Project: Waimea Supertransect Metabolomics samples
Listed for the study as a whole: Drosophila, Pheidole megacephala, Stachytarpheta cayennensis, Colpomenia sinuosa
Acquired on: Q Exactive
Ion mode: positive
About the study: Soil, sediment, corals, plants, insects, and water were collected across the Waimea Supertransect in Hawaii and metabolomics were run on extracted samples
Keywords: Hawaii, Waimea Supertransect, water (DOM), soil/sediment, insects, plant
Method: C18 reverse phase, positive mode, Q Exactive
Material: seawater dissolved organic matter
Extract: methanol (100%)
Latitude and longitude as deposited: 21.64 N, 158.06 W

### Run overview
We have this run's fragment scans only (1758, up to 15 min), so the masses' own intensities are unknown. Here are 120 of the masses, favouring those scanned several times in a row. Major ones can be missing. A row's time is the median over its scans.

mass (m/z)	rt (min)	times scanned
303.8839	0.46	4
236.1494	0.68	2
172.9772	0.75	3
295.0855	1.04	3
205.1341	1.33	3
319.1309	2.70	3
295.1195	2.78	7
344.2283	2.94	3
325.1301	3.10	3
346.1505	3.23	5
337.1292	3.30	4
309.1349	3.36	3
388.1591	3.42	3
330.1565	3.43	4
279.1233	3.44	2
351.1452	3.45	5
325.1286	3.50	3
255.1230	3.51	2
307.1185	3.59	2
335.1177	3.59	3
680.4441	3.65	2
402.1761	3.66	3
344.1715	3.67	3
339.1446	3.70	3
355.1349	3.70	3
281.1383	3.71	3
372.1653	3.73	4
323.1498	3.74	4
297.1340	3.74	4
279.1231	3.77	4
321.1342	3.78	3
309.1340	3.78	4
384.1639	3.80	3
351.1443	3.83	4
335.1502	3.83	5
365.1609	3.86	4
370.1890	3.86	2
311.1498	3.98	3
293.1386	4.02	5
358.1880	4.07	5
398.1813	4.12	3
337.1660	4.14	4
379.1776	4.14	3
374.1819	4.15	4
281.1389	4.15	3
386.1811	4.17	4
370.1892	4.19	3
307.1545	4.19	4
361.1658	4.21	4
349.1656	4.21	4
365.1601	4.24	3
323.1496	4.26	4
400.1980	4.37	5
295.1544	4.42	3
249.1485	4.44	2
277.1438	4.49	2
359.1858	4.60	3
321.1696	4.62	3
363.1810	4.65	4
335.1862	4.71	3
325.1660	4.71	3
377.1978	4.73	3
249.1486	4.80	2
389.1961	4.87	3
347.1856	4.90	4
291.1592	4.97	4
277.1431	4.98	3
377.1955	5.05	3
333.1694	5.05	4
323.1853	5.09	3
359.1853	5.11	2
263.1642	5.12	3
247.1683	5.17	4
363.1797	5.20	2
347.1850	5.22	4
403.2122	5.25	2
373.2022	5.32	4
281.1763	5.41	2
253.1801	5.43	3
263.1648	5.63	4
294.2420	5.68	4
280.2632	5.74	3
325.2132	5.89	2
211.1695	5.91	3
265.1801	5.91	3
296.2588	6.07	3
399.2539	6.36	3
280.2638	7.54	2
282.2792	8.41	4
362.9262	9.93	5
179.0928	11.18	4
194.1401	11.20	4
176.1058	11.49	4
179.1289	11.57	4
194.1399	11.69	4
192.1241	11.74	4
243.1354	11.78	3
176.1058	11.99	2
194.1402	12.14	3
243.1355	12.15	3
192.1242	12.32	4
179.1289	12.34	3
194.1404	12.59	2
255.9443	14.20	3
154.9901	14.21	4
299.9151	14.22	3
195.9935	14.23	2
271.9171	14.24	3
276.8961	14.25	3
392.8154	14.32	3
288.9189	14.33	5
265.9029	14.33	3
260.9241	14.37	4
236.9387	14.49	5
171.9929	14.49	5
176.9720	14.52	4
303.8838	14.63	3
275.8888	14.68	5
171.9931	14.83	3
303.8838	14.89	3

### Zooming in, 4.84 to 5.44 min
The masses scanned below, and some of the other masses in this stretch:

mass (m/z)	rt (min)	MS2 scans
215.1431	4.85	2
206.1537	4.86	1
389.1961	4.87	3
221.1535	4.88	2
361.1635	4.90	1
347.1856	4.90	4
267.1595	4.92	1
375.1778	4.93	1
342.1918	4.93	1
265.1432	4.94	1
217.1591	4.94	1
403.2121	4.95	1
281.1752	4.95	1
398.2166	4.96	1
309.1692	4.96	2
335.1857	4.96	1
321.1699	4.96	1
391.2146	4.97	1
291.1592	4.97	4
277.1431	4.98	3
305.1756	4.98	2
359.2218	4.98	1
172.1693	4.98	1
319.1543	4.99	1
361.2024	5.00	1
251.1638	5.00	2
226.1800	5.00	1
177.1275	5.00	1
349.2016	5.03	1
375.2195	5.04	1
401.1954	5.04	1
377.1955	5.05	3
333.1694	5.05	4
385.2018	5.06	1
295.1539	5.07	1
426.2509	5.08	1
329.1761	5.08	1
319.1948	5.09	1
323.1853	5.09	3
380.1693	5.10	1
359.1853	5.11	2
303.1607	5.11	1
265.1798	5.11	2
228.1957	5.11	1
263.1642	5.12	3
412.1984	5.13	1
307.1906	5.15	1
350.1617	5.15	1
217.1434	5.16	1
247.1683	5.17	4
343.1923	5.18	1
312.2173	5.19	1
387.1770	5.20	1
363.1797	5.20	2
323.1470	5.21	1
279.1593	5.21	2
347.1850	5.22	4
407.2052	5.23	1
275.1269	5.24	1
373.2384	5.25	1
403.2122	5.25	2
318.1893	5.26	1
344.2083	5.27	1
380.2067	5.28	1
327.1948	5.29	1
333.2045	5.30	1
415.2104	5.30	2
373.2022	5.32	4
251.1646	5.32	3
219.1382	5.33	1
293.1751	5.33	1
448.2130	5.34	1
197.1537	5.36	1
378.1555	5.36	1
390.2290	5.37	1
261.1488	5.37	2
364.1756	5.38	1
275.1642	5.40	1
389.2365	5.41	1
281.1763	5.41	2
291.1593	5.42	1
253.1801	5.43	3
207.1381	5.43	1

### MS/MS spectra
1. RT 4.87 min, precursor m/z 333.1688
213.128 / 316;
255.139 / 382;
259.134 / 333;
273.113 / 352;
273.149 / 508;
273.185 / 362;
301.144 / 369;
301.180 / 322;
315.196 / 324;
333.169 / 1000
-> Composition C19H25O5+; not identified further. Confidence 1.00.
Peak formulas, by exact mass:
333.169 C19H25O5+ (precursor)
301.144 C18H21O4+ (CH4O lost)
273.149 C17H21O3+ (C2H4O2 lost)
273.113 C16H17O4+ (C3H8O lost)
259.134 C16H19O3+ (C3H6O2 lost)
255.139 C17H19O2+ (C2H6O3 lost)
213.128 C15H17O+

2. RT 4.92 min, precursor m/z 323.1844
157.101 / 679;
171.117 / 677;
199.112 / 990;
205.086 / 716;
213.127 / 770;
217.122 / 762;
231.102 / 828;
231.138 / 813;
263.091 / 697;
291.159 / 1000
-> Ion formula probably C18H27O5+. Confidence 0.82.
Peak formulas, by exact mass:
291.159 C17H23O4+ (CH4O lost)
231.138 C15H19O2+ (C3H8O3 lost)
217.122 C14H17O2+
213.127 C15H17O+
205.086 C12H13O3+
171.117 C13H15+
157.101 C12H13+

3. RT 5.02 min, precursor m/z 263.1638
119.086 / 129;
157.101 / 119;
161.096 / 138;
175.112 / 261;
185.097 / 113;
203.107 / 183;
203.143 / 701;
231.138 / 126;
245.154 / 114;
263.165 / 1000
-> Composition C16H23O3+; not identified further. Confidence 1.00.
Peak formulas, by exact mass:
263.165 C16H23O3+ (precursor)
245.154 C16H21O2+ (H2O lost)
231.138 C15H19O2+ (CH4O lost)
203.143 C14H19O+ (C2H4O2 lost)
203.107 C13H15O2+ (C3H8O lost)
185.097 C13H13O+
175.112 C12H15O+ (C4H8O2 lost)
161.096 C11H13O+
157.101 C12H13+
119.086 C9H11+

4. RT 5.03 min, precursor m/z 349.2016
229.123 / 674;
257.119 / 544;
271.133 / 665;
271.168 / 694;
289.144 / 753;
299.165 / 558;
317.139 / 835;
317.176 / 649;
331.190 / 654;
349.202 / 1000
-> Composition C20H29O5+; not identified further. Confidence 1.00.
Peak formulas, by exact mass:
349.202 C20H29O5+ (precursor)
331.190 C20H27O4+ (H2O lost)
317.176 C19H25O4+ (CH4O lost)
299.165 C19H23O3+
289.144 C17H21O4+ (C3H8O lost)
271.133 C17H19O3+
229.123 C15H17O2+

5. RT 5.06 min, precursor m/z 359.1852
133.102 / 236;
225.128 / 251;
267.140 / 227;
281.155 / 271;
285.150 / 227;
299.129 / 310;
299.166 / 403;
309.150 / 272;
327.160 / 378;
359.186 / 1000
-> Composition C21H27O5+; not identified further. Confidence 0.99.
Peak formulas, by exact mass:
359.186 C21H27O5+ (precursor)
327.160 C20H23O4+ (CH4O lost)
309.150 C20H21O3+
299.166 C19H23O3+ (C2H4O2 lost)
299.129 C18H19O4+ (C3H8O lost)
285.150 C18H21O3+ (C3H6O2 lost)
281.155 C19H21O2+ (C2H6O3 lost)
267.140 C18H19O2+ (C3H8O3 lost)
225.128 C16H17O+
133.102 C10H13+

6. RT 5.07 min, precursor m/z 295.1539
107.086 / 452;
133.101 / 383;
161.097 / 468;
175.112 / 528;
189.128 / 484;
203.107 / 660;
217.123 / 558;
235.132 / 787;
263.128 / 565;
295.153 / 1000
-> Neutral losses: CH4O to 263.128, C6H10O5 to 133.101. By mass alone: 133.101 C10H13+, 107.086 C8H11+. No confident formula. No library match.

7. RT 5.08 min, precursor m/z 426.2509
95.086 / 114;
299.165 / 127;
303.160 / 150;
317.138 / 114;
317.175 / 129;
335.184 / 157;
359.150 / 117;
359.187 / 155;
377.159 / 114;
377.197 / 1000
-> Likely formula C22H32O7 ([M+NH4]+, ion C22H36NO7+). A better scan would help confirm this. Confidence 0.87.
Peak formulas, by exact mass:
377.197 C21H29O6+
359.187 C21H27O5+
317.175 C19H25O4+
299.165 C19H23O3+
95.086 C7H11+

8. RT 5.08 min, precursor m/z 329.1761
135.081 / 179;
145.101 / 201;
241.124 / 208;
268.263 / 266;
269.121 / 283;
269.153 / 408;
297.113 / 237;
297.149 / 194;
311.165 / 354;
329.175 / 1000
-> Ion formula probably C20H25O4+. Confidence 0.65.
Peak formulas, by exact mass:
329.175 C20H25O4+ (precursor)
311.165 C20H23O3+ (H2O lost)
297.149 C19H21O3+ (CH4O lost)
269.153 C18H21O2+ (C2H4O2 lost)
241.124 C16H17O2+ (C4H8O2 lost)
145.101 C11H13+
135.081 C9H11O+

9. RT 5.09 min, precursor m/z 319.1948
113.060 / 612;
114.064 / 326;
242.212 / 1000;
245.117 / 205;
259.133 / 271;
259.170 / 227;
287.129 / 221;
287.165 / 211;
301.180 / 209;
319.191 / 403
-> By mass alone: 113.060 C6H9O2+. No confident formula. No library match.

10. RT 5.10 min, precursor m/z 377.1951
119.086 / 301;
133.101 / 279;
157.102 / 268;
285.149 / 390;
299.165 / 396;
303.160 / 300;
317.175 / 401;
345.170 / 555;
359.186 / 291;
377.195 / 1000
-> Composition C21H29O6+; not identified further. Confidence 1.00.
Peak formulas, by exact mass:
377.195 C21H29O6+ (precursor)
359.186 C21H27O5+ (H2O lost)
345.170 C20H25O5+ (CH4O lost)
317.175 C19H25O4+ (C2H4O2 lost)
303.160 C18H23O4+ (C3H6O2 lost)
299.165 C19H23O3+ (C2H6O3 lost)
285.149 C18H21O3+ (C3H8O3 lost)
157.102 C12H13+
133.101 C10H13+
119.086 C9H11+

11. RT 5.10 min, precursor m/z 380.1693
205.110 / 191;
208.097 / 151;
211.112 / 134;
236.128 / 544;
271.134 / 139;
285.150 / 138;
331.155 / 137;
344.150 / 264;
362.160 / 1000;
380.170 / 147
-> Neutral losses: H2O to 362.160, 2 H2O to 344.150. Formula candidates: C19H26NO7+, score 0.87. The first would be C19H25NO7 as [M+H]+. If C19H26NO7+: fragment formulas: 362.160 C19H24NO6+, 344.150 C19H22NO5+, 285.150 C18H21O3+, 271.134 C17H19O3+, 236.128 C13H18NO3+, 211.112 C15H15O+, 208.097 C11H14NO3+. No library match.

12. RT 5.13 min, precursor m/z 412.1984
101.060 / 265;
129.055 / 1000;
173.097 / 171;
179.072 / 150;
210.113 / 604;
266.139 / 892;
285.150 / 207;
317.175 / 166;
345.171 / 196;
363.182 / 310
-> By mass alone: 101.060 C5H9O2+. Formula candidates: C20H30NO8+, score 0.11. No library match.

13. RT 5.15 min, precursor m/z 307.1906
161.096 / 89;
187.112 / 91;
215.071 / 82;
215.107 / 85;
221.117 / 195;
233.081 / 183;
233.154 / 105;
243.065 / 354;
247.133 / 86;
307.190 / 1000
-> Ion formula probably C18H27O4+. Confidence 0.77.
Peak formulas, by exact mass:
307.190 C18H27O4+ (precursor)
247.133 C15H19O3+ (C3H8O lost)
233.154 C15H21O2+ (C3H6O2 lost)
221.117 C13H17O3+ (C5H10O lost)
187.112 C13H15O+
161.096 C11H13O+

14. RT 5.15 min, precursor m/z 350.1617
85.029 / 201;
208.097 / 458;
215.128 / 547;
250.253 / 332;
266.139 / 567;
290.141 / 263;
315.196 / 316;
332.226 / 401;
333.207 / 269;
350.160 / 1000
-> Neutral losses: C2H4O2 to 290.141. By mass alone: 85.029 C4H5O2+. No confident formula. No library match.

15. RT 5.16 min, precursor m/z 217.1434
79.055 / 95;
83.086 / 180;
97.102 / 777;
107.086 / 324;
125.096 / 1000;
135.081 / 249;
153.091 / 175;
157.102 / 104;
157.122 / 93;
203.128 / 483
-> [M+H]+ of C11H20O4; best candidate, uncertain: Dimethyl azelate, COC(=O)CCCCCCCC(=O)OC. Confidence 0.70. Class: Fatty Acyls.
Structure candidates for C11H20O4 [M+H]+, most likely first:
70% Dimethyl azelate, COC(=O)CCCCCCCC(=O)OC
4% 10-Methoxy-10-oxodecanoic acid, COC(=O)CCCCCCCCC(=O)O
26% none of these
Peak formulas, by exact mass:
203.128 C10H19O4+ (CH2 lost)
157.122 C9H17O2+ (C2H4O2 lost)
153.091 C9H13O2+
135.081 C9H11O+
125.096 C8H13O+ (C3H8O3 lost)
107.086 C8H11+
97.102 C7H13+
83.086 C6H11+
79.055 C6H7+

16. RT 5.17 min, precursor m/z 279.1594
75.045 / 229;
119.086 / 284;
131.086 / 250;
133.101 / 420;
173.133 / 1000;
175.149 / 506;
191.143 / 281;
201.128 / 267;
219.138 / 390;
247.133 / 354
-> Composition C16H23O4+; not identified further. Confidence 1.00.
Peak formulas, by exact mass:
247.133 C15H19O3+ (CH4O lost)
219.138 C14H19O2+ (C2H4O2 lost)
201.128 C14H17O+ (C2H6O3 lost)
191.143 C13H19O+ (C3H4O3 lost)
175.149 C13H19+
173.133 C13H17+
133.101 C10H13+
131.086 C10H11+
119.086 C9H11+
75.045 C3H7O2+

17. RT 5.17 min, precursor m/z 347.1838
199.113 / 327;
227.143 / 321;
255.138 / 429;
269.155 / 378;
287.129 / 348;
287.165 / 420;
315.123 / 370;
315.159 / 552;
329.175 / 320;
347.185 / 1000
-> Ion formula probably C20H27O5+. Confidence 0.79.
Peak formulas, by exact mass:
347.185 C20H27O5+ (precursor)
329.175 C20H25O4+ (H2O lost)
315.159 C19H23O4+ (CH4O lost)
287.165 C18H23O3+ (C2H4O2 lost)
287.129 C17H19O4+ (C3H8O lost)
269.155 C18H21O2+ (C2H6O3 lost)
255.138 C17H19O2+ (C3H8O3 lost)
227.143 C16H19O+
199.113 C14H15O+

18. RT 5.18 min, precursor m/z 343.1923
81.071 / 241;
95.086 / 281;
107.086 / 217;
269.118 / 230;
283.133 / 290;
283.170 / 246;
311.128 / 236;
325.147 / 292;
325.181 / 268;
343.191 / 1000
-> Composition C21H27O4+; not identified further. Confidence 0.97.
Peak formulas, by exact mass:
343.191 C21H27O4+ (precursor)
325.181 C21H25O3+ (H2O lost)
283.170 C19H23O2+ (C2H4O2 lost)
283.133 C18H19O3+ (C3H8O lost)
269.118 C17H17O3+ (C4H10O lost)
107.086 C8H11+
95.086 C7H11+
81.071 C6H9+

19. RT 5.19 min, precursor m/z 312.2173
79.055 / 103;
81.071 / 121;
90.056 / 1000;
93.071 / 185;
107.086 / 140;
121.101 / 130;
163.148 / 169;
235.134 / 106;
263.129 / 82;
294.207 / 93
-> Likely formula C17H29NO4 ([M+H]+, ion C17H30NO4+). Confidence 0.84. Class: Carboxylic acids and derivatives.
Peak formulas, by exact mass:
294.207 C17H28NO3+ (H2O lost)
235.134 C14H19O3+
163.148 C12H19+
121.101 C9H13+
107.086 C8H11+
93.071 C7H9+
90.056 C3H8NO2+
81.071 C6H9+
79.055 C6H7+

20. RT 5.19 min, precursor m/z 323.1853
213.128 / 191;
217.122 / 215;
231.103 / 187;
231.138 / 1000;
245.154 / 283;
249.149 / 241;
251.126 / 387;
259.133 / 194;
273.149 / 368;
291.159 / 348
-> Composition C18H27O5+; not identified further. Confidence 0.99.
Peak formulas, by exact mass:
291.159 C17H23O4+ (CH4O lost)
273.149 C17H21O3+
259.133 C16H19O3+
249.149 C15H21O3+ (C3H6O2 lost)
245.154 C16H21O2+ (C2H6O3 lost)
231.138 C15H19O2+ (C3H8O3 lost)
217.122 C14H17O2+
213.128 C15H17O+

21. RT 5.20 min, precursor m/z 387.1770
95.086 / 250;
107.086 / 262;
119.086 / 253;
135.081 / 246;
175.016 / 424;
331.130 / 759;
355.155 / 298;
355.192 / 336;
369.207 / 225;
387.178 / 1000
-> Ion formula probably C20H28NaO6+. Confidence 0.60. Class: Prenol lipids.
Peak formulas, by exact mass:
387.178 C20H28NaO6+ (precursor)
135.081 C9H11O+
119.086 C9H11+
107.086 C8H11+
95.086 C7H11+

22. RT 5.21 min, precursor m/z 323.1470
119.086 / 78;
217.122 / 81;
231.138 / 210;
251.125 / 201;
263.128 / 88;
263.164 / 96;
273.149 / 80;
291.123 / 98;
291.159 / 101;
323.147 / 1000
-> Ion formula probably C15H24NaO6+. A better scan would help confirm this. Confidence 0.81.
Peak formulas, by exact mass:
323.147 C15H24NaO6+ (precursor)
291.123 C14H20NaO5+ (CH4O lost)
263.128 C15H19O4+
251.125 C12H20NaO4+ (C3H4O2 lost)
231.138 C15H19O2+
217.122 C14H17O2+
119.086 C9H11+

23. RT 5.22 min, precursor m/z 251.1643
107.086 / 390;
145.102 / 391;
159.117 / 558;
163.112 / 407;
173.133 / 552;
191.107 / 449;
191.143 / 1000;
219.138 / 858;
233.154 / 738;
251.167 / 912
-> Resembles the [M+H]+ spectrum of Methyl jasmonate (CCC=CCC1C(=O)CCC1CC(=O)OC, m/z 225.1485); the precursor differs by +C2H2. That gives C15H22O3 ([M+H]+). The scaffold is a hypothesis.
Peak formulas, by exact mass:
251.167 C15H23O3+ (precursor)
233.154 C15H21O2+ (H2O lost)
219.138 C14H19O2+ (CH4O lost)
191.143 C13H19O+ (C2H4O2 lost)
191.107 C12H15O2+ (C3H8O lost)
173.133 C13H17+ (C2H6O3 lost)
159.117 C12H15+ (C3H8O3 lost)
145.102 C11H13+
107.086 C8H11+

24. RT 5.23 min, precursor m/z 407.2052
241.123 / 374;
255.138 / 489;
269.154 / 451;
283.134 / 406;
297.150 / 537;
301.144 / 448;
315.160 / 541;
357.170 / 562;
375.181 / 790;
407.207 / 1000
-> Probably not a sample metabolite as such: calcium adduct ion, CaC14H36N2O7Na+. Confidence 0.69.

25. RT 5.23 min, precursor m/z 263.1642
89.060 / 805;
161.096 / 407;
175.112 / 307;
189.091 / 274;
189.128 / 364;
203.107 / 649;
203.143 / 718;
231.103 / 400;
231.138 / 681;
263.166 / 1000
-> Composition C16H23O3+; not identified further. Confidence 1.00.
Peak formulas, by exact mass:
263.166 C16H23O3+ (precursor)
231.138 C15H19O2+ (CH4O lost)
203.143 C14H19O+ (C2H4O2 lost)
203.107 C13H15O2+ (C3H8O lost)
189.128 C13H17O+ (C3H6O2 lost)
189.091 C12H13O2+ (C4H10O lost)
175.112 C12H15O+ (C4H8O2 lost)
161.096 C11H13O+

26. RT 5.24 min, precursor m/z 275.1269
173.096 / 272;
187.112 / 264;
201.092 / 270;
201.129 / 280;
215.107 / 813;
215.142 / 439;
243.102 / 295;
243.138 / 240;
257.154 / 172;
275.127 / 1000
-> Neutral losses: CH4O to 243.102, C2H4O2 to 215.107. No confident formula. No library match.

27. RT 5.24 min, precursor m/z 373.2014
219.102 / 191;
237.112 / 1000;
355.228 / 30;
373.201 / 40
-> Composition C22H29O5+; not identified further. Confidence 1.00.
Peak formulas, by exact mass:
373.201 C22H29O5+ (precursor)
237.112 C13H17O4+
219.102 C13H15O3+

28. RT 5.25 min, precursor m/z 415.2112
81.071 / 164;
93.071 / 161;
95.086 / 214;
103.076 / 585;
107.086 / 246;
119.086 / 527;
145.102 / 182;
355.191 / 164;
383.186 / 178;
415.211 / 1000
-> Composition C24H31O6+; not identified further. Confidence 0.99.
Peak formulas, by exact mass:
415.211 C24H31O6+ (precursor)
383.186 C23H27O5+ (CH4O lost)
355.191 C22H27O4+ (C2H4O2 lost)
145.102 C11H13+
119.086 C9H11+
107.086 C8H11+
103.076 C5H11O2+
95.086 C7H11+
93.071 C7H9+
81.071 C6H9+

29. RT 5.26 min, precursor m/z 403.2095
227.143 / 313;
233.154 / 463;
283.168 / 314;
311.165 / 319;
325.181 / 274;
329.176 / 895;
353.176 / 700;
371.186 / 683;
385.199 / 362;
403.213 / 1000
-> Composition C23H31O6+; not identified further. A better scan would help confirm this. Confidence 0.93.
Peak formulas, by exact mass:
403.213 C23H31O6+ (precursor)
371.186 C22H27O5+ (CH4O lost)
353.176 C22H25O4+
329.176 C20H25O4+ (C3H6O2 lost)
325.181 C21H25O3+ (C2H6O3 lost)
311.165 C20H23O3+ (C3H8O3 lost)
233.154 C15H21O2+
227.143 C16H19O+

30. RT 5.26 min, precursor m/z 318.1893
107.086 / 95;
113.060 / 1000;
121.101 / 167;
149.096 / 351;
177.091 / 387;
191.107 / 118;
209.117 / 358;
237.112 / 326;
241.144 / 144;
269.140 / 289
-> Likely formula C15H24O6 ([M+NH4]+, ion C15H28NO6+). Confidence 0.95.
Peak formulas, by exact mass:
269.140 C14H21O5+
241.144 C13H21O4+ (C2H7NO2 lost)
237.112 C13H17O4+
209.117 C12H17O3+
191.107 C12H15O2+
149.096 C10H13O+
121.101 C9H13+
113.060 C6H9O2+
107.086 C8H11+

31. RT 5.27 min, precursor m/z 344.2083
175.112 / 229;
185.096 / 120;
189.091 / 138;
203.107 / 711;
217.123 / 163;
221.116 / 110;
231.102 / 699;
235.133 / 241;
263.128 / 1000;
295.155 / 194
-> Likely formula C17H26O6 ([M+NH4]+, ion C17H30NO6+). Confidence 0.96.
Peak formulas, by exact mass:
295.155 C16H23O5+
263.128 C15H19O4+
231.102 C14H15O3+
217.123 C14H17O2+
189.091 C12H13O2+
185.096 C13H13O+
175.112 C12H15O+

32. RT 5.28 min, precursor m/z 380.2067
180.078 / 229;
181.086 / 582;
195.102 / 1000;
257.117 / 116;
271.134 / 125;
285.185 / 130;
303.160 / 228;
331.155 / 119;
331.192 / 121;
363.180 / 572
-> Likely formula C20H26O6 ([M+NH4]+, ion C20H30NO6+). Confidence 0.99.
Structure candidates for C20H26O6 [M+NH4]+, most likely first:
12% COc1cc(CCc2cc(OC)c(OC)c(OC)c2)cc(OC)c1OC
88% none of these
Peak formulas, by exact mass:
363.180 C20H27O6+ (NH3 lost)
331.155 C19H23O5+
303.160 C18H23O4+ (C2H7NO2 lost)
285.185 C19H25O2+ (CH5NO4 lost)
271.134 C17H19O3+
195.102 C11H15O3+
181.086 C10H13O3+
180.078 C10H12O3+•

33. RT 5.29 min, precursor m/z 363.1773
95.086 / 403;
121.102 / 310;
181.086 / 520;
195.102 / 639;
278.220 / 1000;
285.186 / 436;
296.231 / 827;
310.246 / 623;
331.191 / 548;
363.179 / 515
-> Comes out with scan 32, and the two masses fit one molecule, C20H26O6, as [M+NH4]+ there and [M+H]+ here. Going by this scan only: Ion formula probably C18H28NaO6+. Another ion of the same compound would help confirm this. Confidence 0.66.
Peak formulas, by exact mass:
363.179 C18H28NaO6+ (precursor)
195.102 C11H15O3+
181.086 C10H13O3+
121.102 C9H13+
95.086 C7H11+

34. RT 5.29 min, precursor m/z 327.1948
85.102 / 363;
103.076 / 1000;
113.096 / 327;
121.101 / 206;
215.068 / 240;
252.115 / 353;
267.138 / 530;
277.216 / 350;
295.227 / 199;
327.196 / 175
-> Ion formula probably C14H32O6P+. Confidence 0.75.
Peak formulas, by exact mass:
327.196 C14H32O6P+ (precursor)
215.068 C6H16O6P+
121.101 C9H13+
113.096 C7H13O+
103.076 C5H11O2+
85.102 C6H13+

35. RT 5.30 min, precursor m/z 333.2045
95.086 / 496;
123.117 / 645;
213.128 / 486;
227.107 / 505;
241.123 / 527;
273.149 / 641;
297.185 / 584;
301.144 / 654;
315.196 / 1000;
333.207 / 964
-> Composition C20H29O4+; not identified further. A better scan would help confirm this. Confidence 0.92.
Peak formulas, by exact mass:
333.207 C20H29O4+ (precursor)
315.196 C20H27O3+ (H2O lost)
297.185 C20H25O2+ (2 H2O lost)
273.149 C17H21O3+ (C3H8O lost)
213.128 C15H17O+
123.117 C9H15+
95.086 C7H11+

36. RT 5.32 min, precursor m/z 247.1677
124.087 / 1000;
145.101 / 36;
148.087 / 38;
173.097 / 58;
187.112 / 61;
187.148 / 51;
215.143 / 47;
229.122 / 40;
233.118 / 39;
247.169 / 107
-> Composition C16H23O2+; not identified further.

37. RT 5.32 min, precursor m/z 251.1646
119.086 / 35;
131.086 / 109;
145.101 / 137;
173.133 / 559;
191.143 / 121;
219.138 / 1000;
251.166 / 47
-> Likely formula C15H22O3 ([M+H]+, ion C15H23O3+). Confidence 0.96.
Structure candidates for C15H22O3 [M+H]+, most likely first:
6% C=C1C2CCC(C)(C)C1CCC(=O)C2C(=O)OC
4% 3-(2-adamantyl)-2-(methoxymethyl)prop-2-enoic acid, COCC(=CC1C2CC3CC(C2)CC1C3)C(=O)O
90% none of these
Peak formulas, by exact mass:
251.166 C15H23O3+ (precursor)
219.138 C14H19O2+ (CH4O lost)
191.143 C13H19O+ (C2H4O2 lost)
173.133 C13H17+ (C2H6O3 lost)
145.101 C11H13+
131.086 C10H11+

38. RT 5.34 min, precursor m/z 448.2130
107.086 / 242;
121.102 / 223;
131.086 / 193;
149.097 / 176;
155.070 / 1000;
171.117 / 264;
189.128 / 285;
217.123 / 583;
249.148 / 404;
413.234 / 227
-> By mass alone: 171.117 C13H15+, 149.097 C10H13O+, 131.086 C10H11+, 121.102 C9H13+, 107.086 C8H11+. Formula candidates: C22H35NNaO5S+, score 0.08. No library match.

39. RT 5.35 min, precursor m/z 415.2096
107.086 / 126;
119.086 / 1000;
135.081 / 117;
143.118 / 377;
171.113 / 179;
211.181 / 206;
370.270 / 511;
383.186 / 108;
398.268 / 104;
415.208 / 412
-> Likely formula C22H32O6 ([M+Na]+, ion C22H32NaO6+).

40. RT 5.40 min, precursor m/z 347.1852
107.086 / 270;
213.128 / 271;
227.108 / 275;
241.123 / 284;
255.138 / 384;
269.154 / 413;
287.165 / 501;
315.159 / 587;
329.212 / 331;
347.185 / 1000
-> Composition C20H27O5+; not identified further. Confidence 1.00.
Peak formulas, by exact mass:
347.185 C20H27O5+ (precursor)
315.159 C19H23O4+ (CH4O lost)
287.165 C18H23O3+ (C2H4O2 lost)
269.154 C18H21O2+ (C2H6O3 lost)
255.138 C17H19O2+ (C3H8O3 lost)
241.123 C16H17O2+
227.108 C15H15O2+
213.128 C15H17O+
107.086 C8H11+

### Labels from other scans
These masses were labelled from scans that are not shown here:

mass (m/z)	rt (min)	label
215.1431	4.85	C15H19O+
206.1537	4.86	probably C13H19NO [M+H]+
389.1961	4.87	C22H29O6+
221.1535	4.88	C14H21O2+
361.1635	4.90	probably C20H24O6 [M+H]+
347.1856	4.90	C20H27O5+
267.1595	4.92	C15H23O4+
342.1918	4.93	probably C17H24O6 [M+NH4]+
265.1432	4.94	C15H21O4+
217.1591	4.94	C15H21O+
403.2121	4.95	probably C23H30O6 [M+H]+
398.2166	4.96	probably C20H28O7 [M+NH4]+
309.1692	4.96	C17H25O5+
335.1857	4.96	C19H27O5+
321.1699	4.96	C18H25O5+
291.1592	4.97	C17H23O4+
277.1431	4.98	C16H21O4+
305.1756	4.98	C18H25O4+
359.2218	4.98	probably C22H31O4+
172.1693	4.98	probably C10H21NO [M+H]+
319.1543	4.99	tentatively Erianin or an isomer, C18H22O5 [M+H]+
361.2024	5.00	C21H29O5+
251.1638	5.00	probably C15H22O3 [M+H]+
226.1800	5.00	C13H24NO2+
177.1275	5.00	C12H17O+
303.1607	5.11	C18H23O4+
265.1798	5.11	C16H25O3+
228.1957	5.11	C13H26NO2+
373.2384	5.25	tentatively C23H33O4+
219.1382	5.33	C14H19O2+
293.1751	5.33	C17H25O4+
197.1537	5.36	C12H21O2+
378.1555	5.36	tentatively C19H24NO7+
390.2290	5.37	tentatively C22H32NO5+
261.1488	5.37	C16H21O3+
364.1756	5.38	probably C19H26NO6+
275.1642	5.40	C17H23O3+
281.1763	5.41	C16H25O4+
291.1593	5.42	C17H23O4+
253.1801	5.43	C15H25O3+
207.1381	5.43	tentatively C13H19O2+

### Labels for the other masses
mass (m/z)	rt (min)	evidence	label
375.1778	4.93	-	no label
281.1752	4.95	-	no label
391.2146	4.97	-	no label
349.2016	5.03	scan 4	C20H29O5+
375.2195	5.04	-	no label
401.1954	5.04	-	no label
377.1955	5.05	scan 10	C21H29O6+
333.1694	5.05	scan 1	C19H25O5+
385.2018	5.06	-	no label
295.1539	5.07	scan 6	no label
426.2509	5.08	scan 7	probably C22H32O7 [M+NH4]+
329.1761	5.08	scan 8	tentatively C20H25O4+
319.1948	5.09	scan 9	no label
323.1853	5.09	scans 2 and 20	tentatively C18H27O5+
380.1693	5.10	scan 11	no label
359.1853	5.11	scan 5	C21H27O5+
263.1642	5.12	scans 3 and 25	C16H23O3+
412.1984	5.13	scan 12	no label
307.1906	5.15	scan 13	tentatively C18H27O4+
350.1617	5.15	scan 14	no label
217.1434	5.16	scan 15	tentatively Dimethyl azelate, C11H20O4 [M+H]+
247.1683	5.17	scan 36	probably C16H23O2+
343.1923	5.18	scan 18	C21H27O4+
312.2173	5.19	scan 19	probably C17H29NO4 [M+H]+
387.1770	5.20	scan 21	tentatively C20H28NaO6+
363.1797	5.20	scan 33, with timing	tentatively C18H28NaO6+, though it may just be [M+H]+ of the molecule that gives 380.2067 (C20H26O6)
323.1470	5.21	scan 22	tentatively C15H24NaO6+
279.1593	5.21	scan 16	C16H23O4+
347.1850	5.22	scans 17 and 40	tentatively C20H27O5+
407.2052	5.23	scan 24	probably a calcium adduct ion
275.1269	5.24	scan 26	no label
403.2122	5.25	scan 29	probably C23H31O6+
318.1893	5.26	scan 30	probably C15H24O6 [M+NH4]+
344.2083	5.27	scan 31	probably C17H26O6 [M+NH4]+
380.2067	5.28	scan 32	probably C20H26O6 [M+NH4]+
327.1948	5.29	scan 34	tentatively C14H32O6P+
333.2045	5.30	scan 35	probably C20H29O4+
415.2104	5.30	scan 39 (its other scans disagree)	probably C22H32O6 [M+Na]+
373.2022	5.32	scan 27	C22H29O5+
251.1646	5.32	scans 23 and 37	probably C15H22O3 [M+H]+
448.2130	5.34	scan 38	no label
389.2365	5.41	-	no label